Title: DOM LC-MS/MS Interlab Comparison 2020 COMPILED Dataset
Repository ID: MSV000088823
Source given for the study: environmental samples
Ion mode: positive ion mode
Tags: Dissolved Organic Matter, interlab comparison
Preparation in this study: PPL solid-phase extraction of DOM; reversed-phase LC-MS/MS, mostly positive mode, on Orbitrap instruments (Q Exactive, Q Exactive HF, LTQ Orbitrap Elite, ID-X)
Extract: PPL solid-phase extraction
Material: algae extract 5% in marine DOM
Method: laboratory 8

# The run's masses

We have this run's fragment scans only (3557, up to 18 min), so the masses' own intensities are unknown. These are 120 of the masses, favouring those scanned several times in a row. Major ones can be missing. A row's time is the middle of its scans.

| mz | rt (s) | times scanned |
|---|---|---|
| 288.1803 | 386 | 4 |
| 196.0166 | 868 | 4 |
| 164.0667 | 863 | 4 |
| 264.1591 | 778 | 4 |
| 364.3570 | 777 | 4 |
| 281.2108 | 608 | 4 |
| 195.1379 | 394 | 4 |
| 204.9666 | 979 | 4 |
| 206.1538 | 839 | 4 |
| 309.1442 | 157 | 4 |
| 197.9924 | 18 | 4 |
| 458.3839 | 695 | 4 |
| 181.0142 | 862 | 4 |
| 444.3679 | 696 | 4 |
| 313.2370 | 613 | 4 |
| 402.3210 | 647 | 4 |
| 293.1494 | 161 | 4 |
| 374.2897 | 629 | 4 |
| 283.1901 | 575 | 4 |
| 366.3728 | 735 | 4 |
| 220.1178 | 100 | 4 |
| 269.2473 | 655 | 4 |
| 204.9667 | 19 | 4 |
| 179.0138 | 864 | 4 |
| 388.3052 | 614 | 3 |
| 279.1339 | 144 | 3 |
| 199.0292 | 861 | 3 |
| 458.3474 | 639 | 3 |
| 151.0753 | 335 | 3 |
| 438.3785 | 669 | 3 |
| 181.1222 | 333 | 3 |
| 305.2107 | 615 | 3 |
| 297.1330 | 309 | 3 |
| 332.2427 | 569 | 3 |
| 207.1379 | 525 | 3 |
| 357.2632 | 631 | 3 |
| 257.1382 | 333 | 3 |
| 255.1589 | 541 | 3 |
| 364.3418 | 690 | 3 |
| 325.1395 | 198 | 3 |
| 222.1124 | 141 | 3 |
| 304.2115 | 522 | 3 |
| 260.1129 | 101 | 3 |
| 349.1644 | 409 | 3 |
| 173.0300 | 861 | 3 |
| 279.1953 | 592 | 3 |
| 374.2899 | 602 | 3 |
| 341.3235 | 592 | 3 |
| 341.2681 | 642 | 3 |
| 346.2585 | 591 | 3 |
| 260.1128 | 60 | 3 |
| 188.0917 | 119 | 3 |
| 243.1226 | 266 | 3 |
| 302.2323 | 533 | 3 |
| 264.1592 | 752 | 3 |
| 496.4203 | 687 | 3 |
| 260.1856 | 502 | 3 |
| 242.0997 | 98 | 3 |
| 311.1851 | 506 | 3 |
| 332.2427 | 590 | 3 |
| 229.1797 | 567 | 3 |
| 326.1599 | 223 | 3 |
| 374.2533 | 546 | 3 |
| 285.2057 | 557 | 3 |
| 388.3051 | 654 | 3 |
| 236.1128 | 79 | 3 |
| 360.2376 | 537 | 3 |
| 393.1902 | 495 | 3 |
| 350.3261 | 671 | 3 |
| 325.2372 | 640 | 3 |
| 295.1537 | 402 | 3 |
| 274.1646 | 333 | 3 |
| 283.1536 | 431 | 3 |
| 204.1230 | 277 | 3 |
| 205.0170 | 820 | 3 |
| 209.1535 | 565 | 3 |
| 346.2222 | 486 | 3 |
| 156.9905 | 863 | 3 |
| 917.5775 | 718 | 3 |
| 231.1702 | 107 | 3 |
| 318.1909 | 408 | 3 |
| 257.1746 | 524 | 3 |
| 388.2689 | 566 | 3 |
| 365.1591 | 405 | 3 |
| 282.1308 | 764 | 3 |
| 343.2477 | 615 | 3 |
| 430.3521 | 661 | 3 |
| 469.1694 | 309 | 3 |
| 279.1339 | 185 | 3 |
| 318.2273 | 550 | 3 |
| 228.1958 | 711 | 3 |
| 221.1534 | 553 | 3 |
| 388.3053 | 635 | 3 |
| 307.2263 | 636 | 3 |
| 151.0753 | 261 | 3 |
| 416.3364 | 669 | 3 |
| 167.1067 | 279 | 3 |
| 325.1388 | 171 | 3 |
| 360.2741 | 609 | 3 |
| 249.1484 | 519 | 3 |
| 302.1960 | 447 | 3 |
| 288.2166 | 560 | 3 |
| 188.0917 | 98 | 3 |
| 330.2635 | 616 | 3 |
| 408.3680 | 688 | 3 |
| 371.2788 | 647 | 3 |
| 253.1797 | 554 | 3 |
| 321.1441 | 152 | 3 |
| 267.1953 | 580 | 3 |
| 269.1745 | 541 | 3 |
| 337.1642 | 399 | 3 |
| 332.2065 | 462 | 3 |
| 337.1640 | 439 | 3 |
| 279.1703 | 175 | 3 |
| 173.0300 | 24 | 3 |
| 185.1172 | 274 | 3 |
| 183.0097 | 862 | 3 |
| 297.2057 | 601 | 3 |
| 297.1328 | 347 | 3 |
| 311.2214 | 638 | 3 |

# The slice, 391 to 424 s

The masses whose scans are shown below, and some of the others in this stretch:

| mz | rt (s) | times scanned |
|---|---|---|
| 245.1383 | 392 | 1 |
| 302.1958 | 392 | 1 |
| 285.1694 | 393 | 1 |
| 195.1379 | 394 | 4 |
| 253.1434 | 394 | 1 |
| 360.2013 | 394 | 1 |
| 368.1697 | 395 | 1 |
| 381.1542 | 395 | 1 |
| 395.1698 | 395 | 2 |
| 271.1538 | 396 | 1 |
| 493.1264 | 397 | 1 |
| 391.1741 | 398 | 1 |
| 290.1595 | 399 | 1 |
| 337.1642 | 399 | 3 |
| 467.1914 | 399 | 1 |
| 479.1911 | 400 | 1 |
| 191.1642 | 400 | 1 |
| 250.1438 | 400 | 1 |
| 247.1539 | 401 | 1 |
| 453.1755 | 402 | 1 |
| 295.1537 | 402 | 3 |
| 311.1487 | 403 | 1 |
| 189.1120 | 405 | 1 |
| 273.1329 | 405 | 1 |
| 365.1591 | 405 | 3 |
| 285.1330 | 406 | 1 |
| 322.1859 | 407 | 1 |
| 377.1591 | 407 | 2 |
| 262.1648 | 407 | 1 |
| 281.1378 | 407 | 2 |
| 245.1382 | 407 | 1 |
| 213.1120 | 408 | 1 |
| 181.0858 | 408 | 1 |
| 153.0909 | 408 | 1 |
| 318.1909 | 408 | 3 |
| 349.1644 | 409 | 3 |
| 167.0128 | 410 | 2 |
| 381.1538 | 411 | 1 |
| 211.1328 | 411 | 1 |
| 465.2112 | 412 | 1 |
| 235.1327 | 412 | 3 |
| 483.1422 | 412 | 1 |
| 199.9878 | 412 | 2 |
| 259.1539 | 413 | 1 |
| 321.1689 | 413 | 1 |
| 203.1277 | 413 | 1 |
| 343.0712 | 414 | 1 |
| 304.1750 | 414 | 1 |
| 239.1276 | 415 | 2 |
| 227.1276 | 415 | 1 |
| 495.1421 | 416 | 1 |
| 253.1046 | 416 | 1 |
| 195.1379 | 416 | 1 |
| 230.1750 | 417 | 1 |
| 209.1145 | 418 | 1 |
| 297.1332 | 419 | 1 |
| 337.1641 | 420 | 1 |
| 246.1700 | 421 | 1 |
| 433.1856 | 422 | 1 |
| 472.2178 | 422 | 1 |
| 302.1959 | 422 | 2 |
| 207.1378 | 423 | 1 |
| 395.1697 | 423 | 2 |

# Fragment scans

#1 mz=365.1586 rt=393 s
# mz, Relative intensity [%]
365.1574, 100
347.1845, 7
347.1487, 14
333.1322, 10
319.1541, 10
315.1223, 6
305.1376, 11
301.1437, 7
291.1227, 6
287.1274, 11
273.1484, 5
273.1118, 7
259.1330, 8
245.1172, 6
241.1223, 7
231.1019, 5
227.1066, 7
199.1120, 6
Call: Losses from the precursor: H2O to 347.1487, CH2O2 to 319.1541, C2H4O2 to 305.1376, CH2O2 + H2O to 301.1437. No confident formula. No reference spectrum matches.

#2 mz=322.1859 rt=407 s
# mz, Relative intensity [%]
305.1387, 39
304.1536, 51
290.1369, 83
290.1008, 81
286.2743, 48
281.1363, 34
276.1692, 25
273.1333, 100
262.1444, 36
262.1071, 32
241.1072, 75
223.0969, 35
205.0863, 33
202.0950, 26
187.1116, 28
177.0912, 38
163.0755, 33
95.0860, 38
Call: Ion C14H28NO7+, likely [M+NH4]+ of C14H24O7; structure open.

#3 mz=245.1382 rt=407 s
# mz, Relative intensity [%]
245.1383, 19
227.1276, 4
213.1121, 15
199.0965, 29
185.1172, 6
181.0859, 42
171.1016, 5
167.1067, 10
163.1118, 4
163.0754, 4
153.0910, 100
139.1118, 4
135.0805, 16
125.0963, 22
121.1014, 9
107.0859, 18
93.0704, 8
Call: [M+H]+ of C12H20O5; a weak lead is dimethyl 4-oxodecanedioate, COC(=O)CCCCCC(=O)CCC(=O)OC or something close to it.
Structure candidates for C12H20O5 [M+H]+, most likely first: dimethyl 4-oxodecanedioate, COC(=O)CCCCCC(=O)CCC(=O)OC: 0.38; dimethyl 5-oxodecanedioate, COC(=O)CCCCC(=O)CCCC(=O)OC: 0.04; dimethyl 2-(3-oxobutyl)hexanedioate, COC(=O)CCCC(CCC(C)=O)C(=O)OC: 0.03; something else: 0.55
Peak assignments: m/z 245.1383 C12H21O5+ precursor; m/z 227.1276 C12H19O4+ (H2O lost); m/z 213.1121 C11H17O4+ (CH4O lost); m/z 199.0965 C10H15O4+ (C2H6O lost); m/z 185.1172 C10H17O3+ (C2H4O2 lost); m/z 181.0859 C10H13O3+; m/z 171.1016 C9H15O3+ (C3H6O2 lost); m/z 167.1067 C10H15O2+ (C2H6O3 lost); m/z 163.1118 C11H15O+; m/z 163.0754 C10H11O2+; m/z 153.0910 C9H13O2+ (C3H8O3 lost); m/z 139.1118 C9H15O+; m/z 135.0805 C9H11O+; m/z 125.0963 C8H13O+; m/z 121.1014 C9H13+; m/z 107.0859 C8H11+; m/z 93.0704 C7H9+

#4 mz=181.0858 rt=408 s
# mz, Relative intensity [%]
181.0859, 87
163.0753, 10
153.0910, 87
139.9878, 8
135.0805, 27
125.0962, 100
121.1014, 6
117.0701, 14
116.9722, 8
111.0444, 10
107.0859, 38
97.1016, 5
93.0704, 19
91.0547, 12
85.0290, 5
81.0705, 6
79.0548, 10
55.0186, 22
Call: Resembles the [M+H]+ spectrum of 4-Methylcatechol (Cc1ccc(O)c(O)c1, m/z 125.0597); the precursor differs by +C3H4O. (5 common, 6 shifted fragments) Ion C10H13O3+, neutral C10H12O3. The scaffold is a hypothesis.
Peak assignments: m/z 181.0859 C10H13O3+ precursor; m/z 163.0753 C10H11O2+ (H2O lost); m/z 153.0910 C9H13O2+ (CO lost); m/z 135.0805 C9H11O+ (CH2O2 lost); m/z 125.0962 C8H13O+ (C2O2 lost); m/z 111.0444 C6H7O2+ (C4H6O lost); m/z 81.0705 C6H9+; m/z 79.0548 C6H7+; m/z 55.0186 C3H3O+

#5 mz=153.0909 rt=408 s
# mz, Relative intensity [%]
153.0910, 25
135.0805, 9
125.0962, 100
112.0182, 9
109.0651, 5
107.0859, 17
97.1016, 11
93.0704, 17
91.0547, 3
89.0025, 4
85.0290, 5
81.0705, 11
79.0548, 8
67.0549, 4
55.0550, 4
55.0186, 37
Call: The ion is C9H13O2+.
Peak assignments: m/z 153.0910 C9H13O2+ precursor; m/z 135.0805 C9H11O+ (H2O lost); m/z 125.0962 C8H13O+ (CO lost); m/z 109.0651 C7H9O+ (C2H4O lost); m/z 107.0859 C8H11+ (CH2O2 lost); m/z 97.1016 C7H13+ (C2O2 lost); m/z 93.0704 C7H9+ (C2H4O2 lost); m/z 85.0290 C4H5O2+ (C5H8 lost); m/z 81.0705 C6H9+ (C3H4O2 lost); m/z 79.0548 C6H7+ (C3H6O2 lost); m/z 55.0550 C4H7+ (C5H6O2 lost); m/z 55.0186 C3H3O+ (C6H10O lost)

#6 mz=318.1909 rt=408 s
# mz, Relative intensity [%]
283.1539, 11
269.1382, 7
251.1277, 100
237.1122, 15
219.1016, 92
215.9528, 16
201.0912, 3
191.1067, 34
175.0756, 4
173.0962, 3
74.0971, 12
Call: The ion is C15H28NO6+.
Peak assignments: m/z 283.1539 C15H23O5+ (H2O + NH3 lost); m/z 269.1382 C14H21O5+; m/z 251.1277 C14H19O4+; m/z 237.1122 C13H17O4+; m/z 219.1016 C13H15O3+; m/z 191.1067 C12H15O2+

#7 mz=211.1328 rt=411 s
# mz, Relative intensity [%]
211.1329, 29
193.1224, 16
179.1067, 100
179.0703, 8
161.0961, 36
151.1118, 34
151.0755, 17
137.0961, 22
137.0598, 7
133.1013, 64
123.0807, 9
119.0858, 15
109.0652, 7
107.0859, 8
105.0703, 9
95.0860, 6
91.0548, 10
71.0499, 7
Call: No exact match. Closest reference: Methyl jasmonate, CCC=CCC1C(=O)CCC1CC(=O)OC ([M+H]+ 225.1485), shifted by -14.0157 (-CH2). (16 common, 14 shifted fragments) So [M+H]+ of C12H18O3. Probably one CH2 fewer (demethylated form or lower homolog); the site is not known. The formula is firmer than the structure.
Peak assignments: m/z 211.1329 C12H19O3+ precursor; m/z 193.1224 C12H17O2+ (H2O lost); m/z 179.1067 C11H15O2+ (CH4O lost); m/z 161.0961 C11H13O+; m/z 151.1118 C10H15O+ (C2H4O2 lost); m/z 151.0755 C9H11O2+ (C3H8O lost); m/z 137.0961 C9H13O+ (C3H6O2 lost); m/z 137.0598 C8H9O2+ (C4H10O lost); m/z 133.1013 C10H13+ (C2H6O3 lost); m/z 123.0807 C8H11O+ (C4H8O2 lost); m/z 119.0858 C9H11+ (C3H8O3 lost); m/z 109.0652 C7H9O+; m/z 107.0859 C8H11+; m/z 105.0703 C8H9+; m/z 95.0860 C7H11+; m/z 91.0548 C7H7+; m/z 71.0499 C4H7O+

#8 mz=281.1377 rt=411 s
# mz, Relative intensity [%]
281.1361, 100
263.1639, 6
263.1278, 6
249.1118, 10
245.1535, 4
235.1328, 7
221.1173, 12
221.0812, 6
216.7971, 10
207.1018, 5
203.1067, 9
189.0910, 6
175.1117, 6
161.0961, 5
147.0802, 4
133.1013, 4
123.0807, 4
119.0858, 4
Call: Losses from the precursor: H2O to 263.1278, CH4O to 249.1118, CH2O2 to 235.1328, C2H4O2 to 221.1173. By mass alone: 133.1013 C10H13+, 123.0807 C8H11O+, 119.0858 C9H11+. No confident formula. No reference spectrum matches.

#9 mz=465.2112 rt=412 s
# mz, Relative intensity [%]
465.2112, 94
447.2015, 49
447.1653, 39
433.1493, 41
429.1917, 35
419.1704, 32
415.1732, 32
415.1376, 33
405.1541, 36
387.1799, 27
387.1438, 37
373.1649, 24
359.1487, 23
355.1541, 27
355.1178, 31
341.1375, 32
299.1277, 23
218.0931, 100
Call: Ion formula probably C24H33O9+.
Peak assignments: m/z 465.2112 C24H33O9+ precursor; m/z 447.2015 C24H31O8+ (H2O lost); m/z 429.1917 C24H29O7+ (2 H2O lost); m/z 419.1704 C22H27O8+ (C2H6O lost); m/z 405.1541 C21H25O8+ (C3H8O lost); m/z 387.1799 C22H27O6+ (C2H6O3 lost); m/z 387.1438 C21H23O7+; m/z 373.1649 C21H25O6+ (C3H8O3 lost); m/z 359.1487 C20H23O6+; m/z 355.1541 C21H23O5+; m/z 299.1277 C18H19O4+

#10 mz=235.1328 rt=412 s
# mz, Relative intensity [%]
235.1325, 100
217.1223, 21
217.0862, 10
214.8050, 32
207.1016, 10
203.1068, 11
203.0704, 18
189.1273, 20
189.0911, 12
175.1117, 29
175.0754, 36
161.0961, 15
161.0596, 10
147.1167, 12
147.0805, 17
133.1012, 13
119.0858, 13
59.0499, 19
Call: The ion is C14H19O3+.
Peak assignments: m/z 235.1325 C14H19O3+ precursor; m/z 217.1223 C14H17O2+ (H2O lost); m/z 207.1016 C12H15O3+ (C2H4 lost); m/z 203.1068 C13H15O2+ (CH4O lost); m/z 189.1273 C13H17O+ (CH2O2 lost); m/z 189.0911 C12H13O2+ (C2H6O lost); m/z 175.1117 C12H15O+ (C2H4O2 lost); m/z 175.0754 C11H11O2+ (C3H8O lost); m/z 161.0961 C11H13O+ (C3H6O2 lost); m/z 161.0596 C10H9O2+ (C4H10O lost); m/z 147.1167 C11H15+ (C3H4O3 lost); m/z 147.0805 C10H11O+ (C4H8O2 lost); m/z 133.1012 C10H13+; m/z 119.0858 C9H11+; m/z 59.0499 C3H7O+

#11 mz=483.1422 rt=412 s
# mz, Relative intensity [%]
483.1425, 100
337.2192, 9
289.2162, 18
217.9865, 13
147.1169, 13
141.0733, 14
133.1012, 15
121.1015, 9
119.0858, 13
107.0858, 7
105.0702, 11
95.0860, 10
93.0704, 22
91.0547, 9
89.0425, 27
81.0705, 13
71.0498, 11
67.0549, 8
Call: By mass alone: 147.1169 C11H15+, 133.1012 C10H13+, 121.1015 C9H13+, 119.0858 C9H11+, 107.0858 C8H11+, 105.0702 C8H9+, 95.0860 C7H11+, 93.0704 C7H9+, 91.0547 C7H7+, 81.0705 C6H9+, 71.0498 C4H7O+, 67.0549 C5H7+. No confident formula. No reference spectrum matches.

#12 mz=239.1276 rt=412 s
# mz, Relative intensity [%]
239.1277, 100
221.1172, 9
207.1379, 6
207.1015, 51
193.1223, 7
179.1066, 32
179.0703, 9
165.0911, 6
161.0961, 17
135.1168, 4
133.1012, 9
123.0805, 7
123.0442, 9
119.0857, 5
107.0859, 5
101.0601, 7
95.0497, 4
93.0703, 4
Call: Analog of Methyl jasmonate (CCC=CCC1C(=O)CCC1CC(=O)OC); mass difference +13.9793, +O -H2. (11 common, 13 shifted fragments) Likely C13H18O4, observed as [M+H]+. The formula is firmer than the structure.
Peak assignments: m/z 239.1277 C13H19O4+ precursor; m/z 221.1172 C13H17O3+ (H2O lost); m/z 207.1015 C12H15O3+ (CH4O lost); m/z 193.1223 C12H17O2+ (CH2O2 lost); m/z 179.1066 C11H15O2+ (C2H4O2 lost); m/z 179.0703 C10H11O3+ (C3H8O lost); m/z 165.0911 C10H13O2+ (C3H6O2 lost); m/z 161.0961 C11H13O+ (C2H6O3 lost); m/z 133.1012 C10H13+; m/z 123.0805 C8H11O+; m/z 123.0442 C7H7O2+; m/z 119.0857 C9H11+; m/z 107.0859 C8H11+; m/z 95.0497 C6H7O+; m/z 93.0703 C7H9+

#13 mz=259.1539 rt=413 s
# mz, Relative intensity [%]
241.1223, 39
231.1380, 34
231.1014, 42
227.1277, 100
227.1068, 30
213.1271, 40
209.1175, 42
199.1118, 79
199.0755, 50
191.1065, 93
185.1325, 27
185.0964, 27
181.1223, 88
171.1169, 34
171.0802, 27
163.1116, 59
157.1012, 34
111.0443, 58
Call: Ion C13H23O5+, likely [M+H]+ of C13H22O5; structure open.
Peak assignments: m/z 227.1277 C12H19O4+ (CH4O lost); m/z 209.1175 C12H17O3+; m/z 191.1065 C12H15O2+; m/z 181.1223 C11H17O2+ (C2H6O3 lost); m/z 171.0802 C12H11O+; m/z 163.1116 C11H15O+; m/z 157.1012 C12H13+; m/z 111.0443 C6H7O2+

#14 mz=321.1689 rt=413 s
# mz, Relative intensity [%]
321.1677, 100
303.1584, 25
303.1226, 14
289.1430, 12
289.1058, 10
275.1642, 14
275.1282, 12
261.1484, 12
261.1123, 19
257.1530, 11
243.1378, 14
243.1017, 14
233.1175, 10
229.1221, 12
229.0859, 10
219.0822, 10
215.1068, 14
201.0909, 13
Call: Losses from the precursor: H2O to 303.1584, CH4O to 289.1430, CH2O2 to 275.1642, C2H4O2 to 261.1484. No confident formula. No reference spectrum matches.

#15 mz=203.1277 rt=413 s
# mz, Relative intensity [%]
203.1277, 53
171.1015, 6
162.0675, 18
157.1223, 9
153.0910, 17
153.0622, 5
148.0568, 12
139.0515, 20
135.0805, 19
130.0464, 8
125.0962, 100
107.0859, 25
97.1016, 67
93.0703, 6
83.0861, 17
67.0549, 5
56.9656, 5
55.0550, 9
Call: [M+H]+ of C10H18O4; best candidate, uncertain: COC(=O)CCCCCCCC(=O)O.
Structure candidates for C10H18O4 [M+H]+, most likely first: COC(=O)CCCCCCCC(=O)O: 0.64; Sebacic acid, O=C(O)CCCCCCCCC(=O)O: 0.09; something else: 0.27
Peak assignments: m/z 203.1277 C10H19O4+ precursor; m/z 171.1015 C9H15O3+ (CH4O lost); m/z 157.1223 C9H17O2+ (CH2O2 lost); m/z 153.0910 C9H13O2+; m/z 135.0805 C9H11O+; m/z 125.0962 C8H13O+ (C2H6O3 lost); m/z 107.0859 C8H11+; m/z 97.1016 C7H13+; m/z 93.0703 C7H9+; m/z 83.0861 C6H11+; m/z 67.0549 C5H7+; m/z 55.0550 C4H7+

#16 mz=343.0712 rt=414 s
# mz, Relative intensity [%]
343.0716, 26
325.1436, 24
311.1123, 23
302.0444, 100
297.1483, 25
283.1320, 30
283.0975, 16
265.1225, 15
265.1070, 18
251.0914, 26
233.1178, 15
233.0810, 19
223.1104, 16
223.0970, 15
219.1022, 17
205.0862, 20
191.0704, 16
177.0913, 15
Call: Likely calcium adduct ion: CaC10H22NO7Cl+.

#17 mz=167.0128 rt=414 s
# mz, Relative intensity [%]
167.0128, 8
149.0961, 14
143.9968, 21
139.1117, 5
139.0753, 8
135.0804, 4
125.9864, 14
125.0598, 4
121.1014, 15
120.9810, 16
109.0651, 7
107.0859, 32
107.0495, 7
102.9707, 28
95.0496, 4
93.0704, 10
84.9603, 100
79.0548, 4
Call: Likely calcium adduct ion: CaC5H7N2O2+.

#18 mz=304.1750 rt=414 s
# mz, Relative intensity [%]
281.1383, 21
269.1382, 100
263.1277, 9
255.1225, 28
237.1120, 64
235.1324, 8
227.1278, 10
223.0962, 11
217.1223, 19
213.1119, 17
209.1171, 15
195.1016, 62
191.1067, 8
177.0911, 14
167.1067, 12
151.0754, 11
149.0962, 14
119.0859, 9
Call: The ion is C14H26NO6+.
Peak assignments: m/z 269.1382 C14H21O5+ (H2O + NH3 lost); m/z 255.1225 C13H19O5+; m/z 237.1120 C13H17O4+; m/z 227.1278 C12H19O4+ (C2H7NO2 lost); m/z 223.0962 C12H15O4+; m/z 213.1119 C11H17O4+ (C3H9NO2 lost); m/z 209.1171 C12H17O3+; m/z 195.1016 C11H15O3+; m/z 191.1067 C12H15O2+; m/z 177.0911 C11H13O2+; m/z 167.1067 C10H15O2+; m/z 151.0754 C9H11O2+; m/z 149.0962 C10H13O+; m/z 119.0859 C9H11+

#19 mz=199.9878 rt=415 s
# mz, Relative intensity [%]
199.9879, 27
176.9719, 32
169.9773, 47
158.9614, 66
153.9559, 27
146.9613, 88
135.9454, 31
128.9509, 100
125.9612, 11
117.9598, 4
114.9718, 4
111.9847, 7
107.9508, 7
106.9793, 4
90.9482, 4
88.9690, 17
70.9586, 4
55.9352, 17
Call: Likely inorganic or metal-containing ion.

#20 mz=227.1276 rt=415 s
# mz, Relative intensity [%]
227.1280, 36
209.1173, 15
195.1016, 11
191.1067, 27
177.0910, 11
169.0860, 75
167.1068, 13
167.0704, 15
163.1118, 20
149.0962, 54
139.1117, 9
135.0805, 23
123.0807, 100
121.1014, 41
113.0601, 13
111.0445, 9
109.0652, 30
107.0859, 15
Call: The ion is C12H19O4+.
Peak assignments: m/z 227.1280 C12H19O4+ precursor; m/z 209.1173 C12H17O3+ (H2O lost); m/z 195.1016 C11H15O3+ (CH4O lost); m/z 191.1067 C12H15O2+ (2 H2O lost); m/z 177.0910 C11H13O2+; m/z 169.0860 C9H13O3+ (C3H6O lost); m/z 167.1068 C10H15O2+ (C2H4O2 lost); m/z 167.0704 C9H11O3+ (C3H8O lost); m/z 163.1118 C11H15O+ (CH2O2 + H2O lost); m/z 149.0962 C10H13O+ (C2H6O3 lost); m/z 139.1117 C9H15O+ (C3H4O3 lost); m/z 135.0805 C9H11O+ (C3H8O3 lost); m/z 123.0807 C8H11O+; m/z 121.1014 C9H13+; m/z 113.0601 C6H9O2+; m/z 111.0445 C6H7O2+; m/z 109.0652 C7H9O+; m/z 107.0859 C8H11+

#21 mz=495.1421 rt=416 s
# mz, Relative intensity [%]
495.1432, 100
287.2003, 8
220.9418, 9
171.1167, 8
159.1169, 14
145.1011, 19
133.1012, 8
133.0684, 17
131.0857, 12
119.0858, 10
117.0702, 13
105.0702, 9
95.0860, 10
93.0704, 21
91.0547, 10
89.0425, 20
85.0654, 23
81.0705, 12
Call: By mass alone: 171.1167 C13H15+, 159.1169 C12H15+, 145.1011 C11H13+, 133.1012 C10H13+, 131.0857 C10H11+, 119.0858 C9H11+, 117.0702 C9H9+, 105.0702 C8H9+, 95.0860 C7H11+, 93.0704 C7H9+, 91.0547 C7H7+, 85.0654 C5H9O+, 81.0705 C6H9+. Ranked ion formulas (unconfirmed): C22H27N2O9S+, score 0.08. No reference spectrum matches.

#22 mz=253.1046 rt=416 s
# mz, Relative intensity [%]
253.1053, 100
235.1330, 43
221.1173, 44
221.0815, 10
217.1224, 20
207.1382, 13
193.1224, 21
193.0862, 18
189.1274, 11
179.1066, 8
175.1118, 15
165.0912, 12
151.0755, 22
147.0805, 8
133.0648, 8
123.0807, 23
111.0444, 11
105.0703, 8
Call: Ion C11H18NaO5+, likely [M+Na]+ of C11H18O5; structure open.

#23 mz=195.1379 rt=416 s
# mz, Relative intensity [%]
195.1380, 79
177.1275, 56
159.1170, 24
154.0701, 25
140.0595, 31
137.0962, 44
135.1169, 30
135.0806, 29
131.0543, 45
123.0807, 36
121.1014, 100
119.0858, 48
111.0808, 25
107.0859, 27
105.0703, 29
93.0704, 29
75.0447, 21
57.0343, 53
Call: The ion is C12H19O2+.
Peak assignments: m/z 195.1380 C12H19O2+ precursor; m/z 177.1275 C12H17O+ (H2O lost); m/z 159.1170 C12H15+ (2 H2O lost); m/z 137.0962 C9H13O+ (C3H6O lost); m/z 135.1169 C10H15+ (C2H4O2 lost); m/z 135.0806 C9H11O+ (C3H8O lost); m/z 123.0807 C8H11O+ (C4H8O lost); m/z 121.1014 C9H13+ (C3H6O2 lost); m/z 119.0858 C9H11+ (C3H8O2 lost); m/z 111.0808 C7H11O+ (C5H8O lost); m/z 107.0859 C8H11+ (C4H8O2 lost); m/z 105.0703 C8H9+ (C4H10O2 lost); m/z 93.0704 C7H9+; m/z 75.0447 C3H7O2+; m/z 57.0343 C3H5O+

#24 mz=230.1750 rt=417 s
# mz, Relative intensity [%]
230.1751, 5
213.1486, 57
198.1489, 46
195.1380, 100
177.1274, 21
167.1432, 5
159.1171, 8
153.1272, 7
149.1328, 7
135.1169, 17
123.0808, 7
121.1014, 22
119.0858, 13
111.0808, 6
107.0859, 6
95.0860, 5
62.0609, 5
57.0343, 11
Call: The ion is C12H24NO3+.
Peak assignments: m/z 230.1751 C12H24NO3+ precursor; m/z 213.1486 C12H21O3+ (NH3 lost); m/z 198.1489 C11H20NO2+ (CH4O lost); m/z 195.1380 C12H19O2+ (H2O + NH3 lost); m/z 177.1274 C12H17O+ (2 H2O + NH3 lost); m/z 167.1432 C11H19O+ (CH5NO2 lost); m/z 159.1171 C12H15+; m/z 153.1272 C10H17O+ (C2H7NO2 lost); m/z 149.1328 C11H17+; m/z 135.1169 C10H15+; m/z 123.0808 C8H11O+; m/z 121.1014 C9H13+; m/z 119.0858 C9H11+; m/z 111.0808 C7H11O+; m/z 107.0859 C8H11+; m/z 95.0860 C7H11+; m/z 57.0343 C3H5O+

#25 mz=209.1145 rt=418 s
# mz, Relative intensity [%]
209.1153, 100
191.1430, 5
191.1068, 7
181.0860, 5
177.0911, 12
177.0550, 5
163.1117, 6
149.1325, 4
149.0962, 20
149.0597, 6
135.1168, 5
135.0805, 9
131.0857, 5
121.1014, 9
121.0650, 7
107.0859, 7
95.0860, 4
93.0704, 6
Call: Ion C10H18NaO3+, likely [M+Na]+ of C10H18O3; structure open.
Peak assignments: m/z 209.1153 C10H18NaO3+ precursor; m/z 149.0962 C10H13O+; m/z 135.1168 C10H15+; m/z 135.0805 C9H11O+; m/z 131.0857 C10H11+; m/z 121.1014 C9H13+; m/z 121.0650 C8H9O+; m/z 107.0859 C8H11+; m/z 95.0860 C7H11+; m/z 93.0704 C7H9+

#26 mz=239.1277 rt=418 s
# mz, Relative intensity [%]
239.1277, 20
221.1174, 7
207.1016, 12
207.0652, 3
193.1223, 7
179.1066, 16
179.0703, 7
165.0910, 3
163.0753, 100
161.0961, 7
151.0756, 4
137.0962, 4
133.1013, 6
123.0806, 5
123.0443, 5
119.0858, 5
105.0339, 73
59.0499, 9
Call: Ion C13H19O4+, likely [M+H]+ of C13H18O4; structure open.
Peak assignments: m/z 239.1277 C13H19O4+ precursor; m/z 221.1174 C13H17O3+ (H2O lost); m/z 207.1016 C12H15O3+ (CH4O lost); m/z 193.1223 C12H17O2+ (CH2O2 lost); m/z 179.1066 C11H15O2+ (C2H4O2 lost); m/z 179.0703 C10H11O3+ (C3H8O lost); m/z 163.0753 C10H11O2+ (C3H8O2 lost); m/z 161.0961 C11H13O+ (C2H6O3 lost); m/z 137.0962 C9H13O+; m/z 133.1013 C10H13+; m/z 123.0806 C8H11O+; m/z 123.0443 C7H7O2+; m/z 119.0858 C9H11+; m/z 105.0339 C7H5O+; m/z 59.0499 C3H7O+

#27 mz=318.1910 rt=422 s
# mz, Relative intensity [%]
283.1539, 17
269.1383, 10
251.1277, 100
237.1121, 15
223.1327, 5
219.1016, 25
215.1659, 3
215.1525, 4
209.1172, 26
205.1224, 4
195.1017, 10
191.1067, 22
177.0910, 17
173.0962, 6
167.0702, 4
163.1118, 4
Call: Ion C15H28NO6+, likely [M+NH4]+ of C15H24O6; structure open.
Peak assignments: m/z 283.1539 C15H23O5+ (H2O + NH3 lost); m/z 269.1383 C14H21O5+; m/z 251.1277 C14H19O4+; m/z 237.1121 C13H17O4+; m/z 223.1327 C13H19O3+; m/z 219.1016 C13H15O3+; m/z 209.1172 C12H17O3+; m/z 191.1067 C12H15O2+; m/z 173.0962 C12H13O+; m/z 163.1118 C11H15O+

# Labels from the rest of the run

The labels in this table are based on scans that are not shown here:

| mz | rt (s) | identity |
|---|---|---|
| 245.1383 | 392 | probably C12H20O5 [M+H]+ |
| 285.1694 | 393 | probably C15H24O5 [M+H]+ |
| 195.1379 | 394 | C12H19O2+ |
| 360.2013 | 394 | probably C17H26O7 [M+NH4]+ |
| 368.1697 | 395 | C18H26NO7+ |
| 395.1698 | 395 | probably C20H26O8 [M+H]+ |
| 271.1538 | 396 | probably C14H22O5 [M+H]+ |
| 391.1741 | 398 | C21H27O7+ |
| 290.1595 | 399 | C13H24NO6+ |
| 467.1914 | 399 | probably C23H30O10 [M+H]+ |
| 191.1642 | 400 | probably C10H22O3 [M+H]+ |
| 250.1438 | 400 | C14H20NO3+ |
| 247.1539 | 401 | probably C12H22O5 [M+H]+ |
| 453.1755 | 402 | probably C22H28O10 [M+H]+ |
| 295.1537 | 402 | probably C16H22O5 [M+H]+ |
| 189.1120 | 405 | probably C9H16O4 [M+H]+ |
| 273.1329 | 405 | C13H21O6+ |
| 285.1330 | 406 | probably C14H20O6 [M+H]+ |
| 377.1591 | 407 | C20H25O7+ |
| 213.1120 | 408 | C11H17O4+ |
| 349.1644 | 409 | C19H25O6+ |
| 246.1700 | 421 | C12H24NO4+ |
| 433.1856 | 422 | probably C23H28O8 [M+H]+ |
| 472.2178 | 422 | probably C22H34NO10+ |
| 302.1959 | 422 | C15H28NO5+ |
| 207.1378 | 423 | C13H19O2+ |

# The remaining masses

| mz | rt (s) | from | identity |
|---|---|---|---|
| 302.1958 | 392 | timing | probably [M+NH4]+ of the molecule that gives 285.1694 (C15H24O5) |
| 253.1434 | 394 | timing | probably [M+H-H2O]+ of the molecule that gives 271.1538 (C14H22O5) |
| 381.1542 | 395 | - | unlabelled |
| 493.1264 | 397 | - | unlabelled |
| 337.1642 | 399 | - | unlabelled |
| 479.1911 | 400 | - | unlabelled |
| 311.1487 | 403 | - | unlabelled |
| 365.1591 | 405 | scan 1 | unlabelled |
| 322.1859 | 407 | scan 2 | probably C14H24O7 [M+NH4]+ |
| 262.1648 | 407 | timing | probably [M+NH4]+ of the molecule that gives 245.1382 (tentatively dimethyl 4-oxodecanedioate or an isomer) |
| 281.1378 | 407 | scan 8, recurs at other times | unlabelled (perhaps background, or a peak's tail) |
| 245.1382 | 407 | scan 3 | tentatively dimethyl 4-oxodecanedioate or an isomer, C12H20O5 [M+H]+ |
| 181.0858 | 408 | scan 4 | probably C10H12O3 [M+H]+ |
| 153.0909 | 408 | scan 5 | C9H13O2+ |
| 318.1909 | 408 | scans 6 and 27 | probably C15H24O6 [M+NH4]+ |
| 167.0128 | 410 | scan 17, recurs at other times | probably a calcium adduct ion (perhaps background, or a peak's tail) |
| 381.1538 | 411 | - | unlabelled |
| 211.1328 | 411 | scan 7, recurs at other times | probably C12H18O3 [M+H]+ (perhaps background, or a peak's tail) |
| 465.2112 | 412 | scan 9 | tentatively C24H33O9+ |
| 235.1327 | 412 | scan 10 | C14H19O3+ |
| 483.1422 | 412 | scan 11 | unlabelled |
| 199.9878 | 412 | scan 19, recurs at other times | probably an inorganic or metal-containing ion (perhaps background, or a peak's tail) |
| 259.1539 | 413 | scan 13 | probably C13H22O5 [M+H]+ |
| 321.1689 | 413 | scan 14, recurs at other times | unlabelled (perhaps background, or a peak's tail) |
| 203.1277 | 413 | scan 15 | tentatively COC(=O)CCCCCCCC(=O)O, C10H18O4 [M+H]+ |
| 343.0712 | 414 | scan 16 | probably a calcium adduct ion |
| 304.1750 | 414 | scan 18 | C14H26NO6+ |
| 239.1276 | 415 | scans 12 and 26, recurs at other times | probably C13H18O4 [M+H]+ (perhaps background, or a peak's tail) |
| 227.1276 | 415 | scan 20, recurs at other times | C12H19O4+ (perhaps background, or a peak's tail) |
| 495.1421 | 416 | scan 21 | unlabelled |
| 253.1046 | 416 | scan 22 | probably C11H18O5 [M+Na]+ |
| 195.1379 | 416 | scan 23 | C12H19O2+ |
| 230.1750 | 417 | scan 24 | C12H24NO3+ |
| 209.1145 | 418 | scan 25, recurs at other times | probably C10H18O3 [M+Na]+ (perhaps background, or a peak's tail) |
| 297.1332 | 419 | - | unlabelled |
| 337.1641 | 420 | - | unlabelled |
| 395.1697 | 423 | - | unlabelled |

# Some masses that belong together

- At 393 s, 2 masses probably come from one molecule, C15H24O5: 285.1694 [M+H]+ and 302.1958 [M+NH4]+.
- At 396 s, 2 masses probably come from one molecule, C14H22O5: 271.1538 [M+H]+ and 253.1434 [M+H-H2O]+.
- At 407 s, 2 masses probably come from one molecule, tentatively dimethyl 4-oxodecanedioate or an isomer (C12H20O5): 245.1382 [M+H]+ and 262.1648 [M+NH4]+.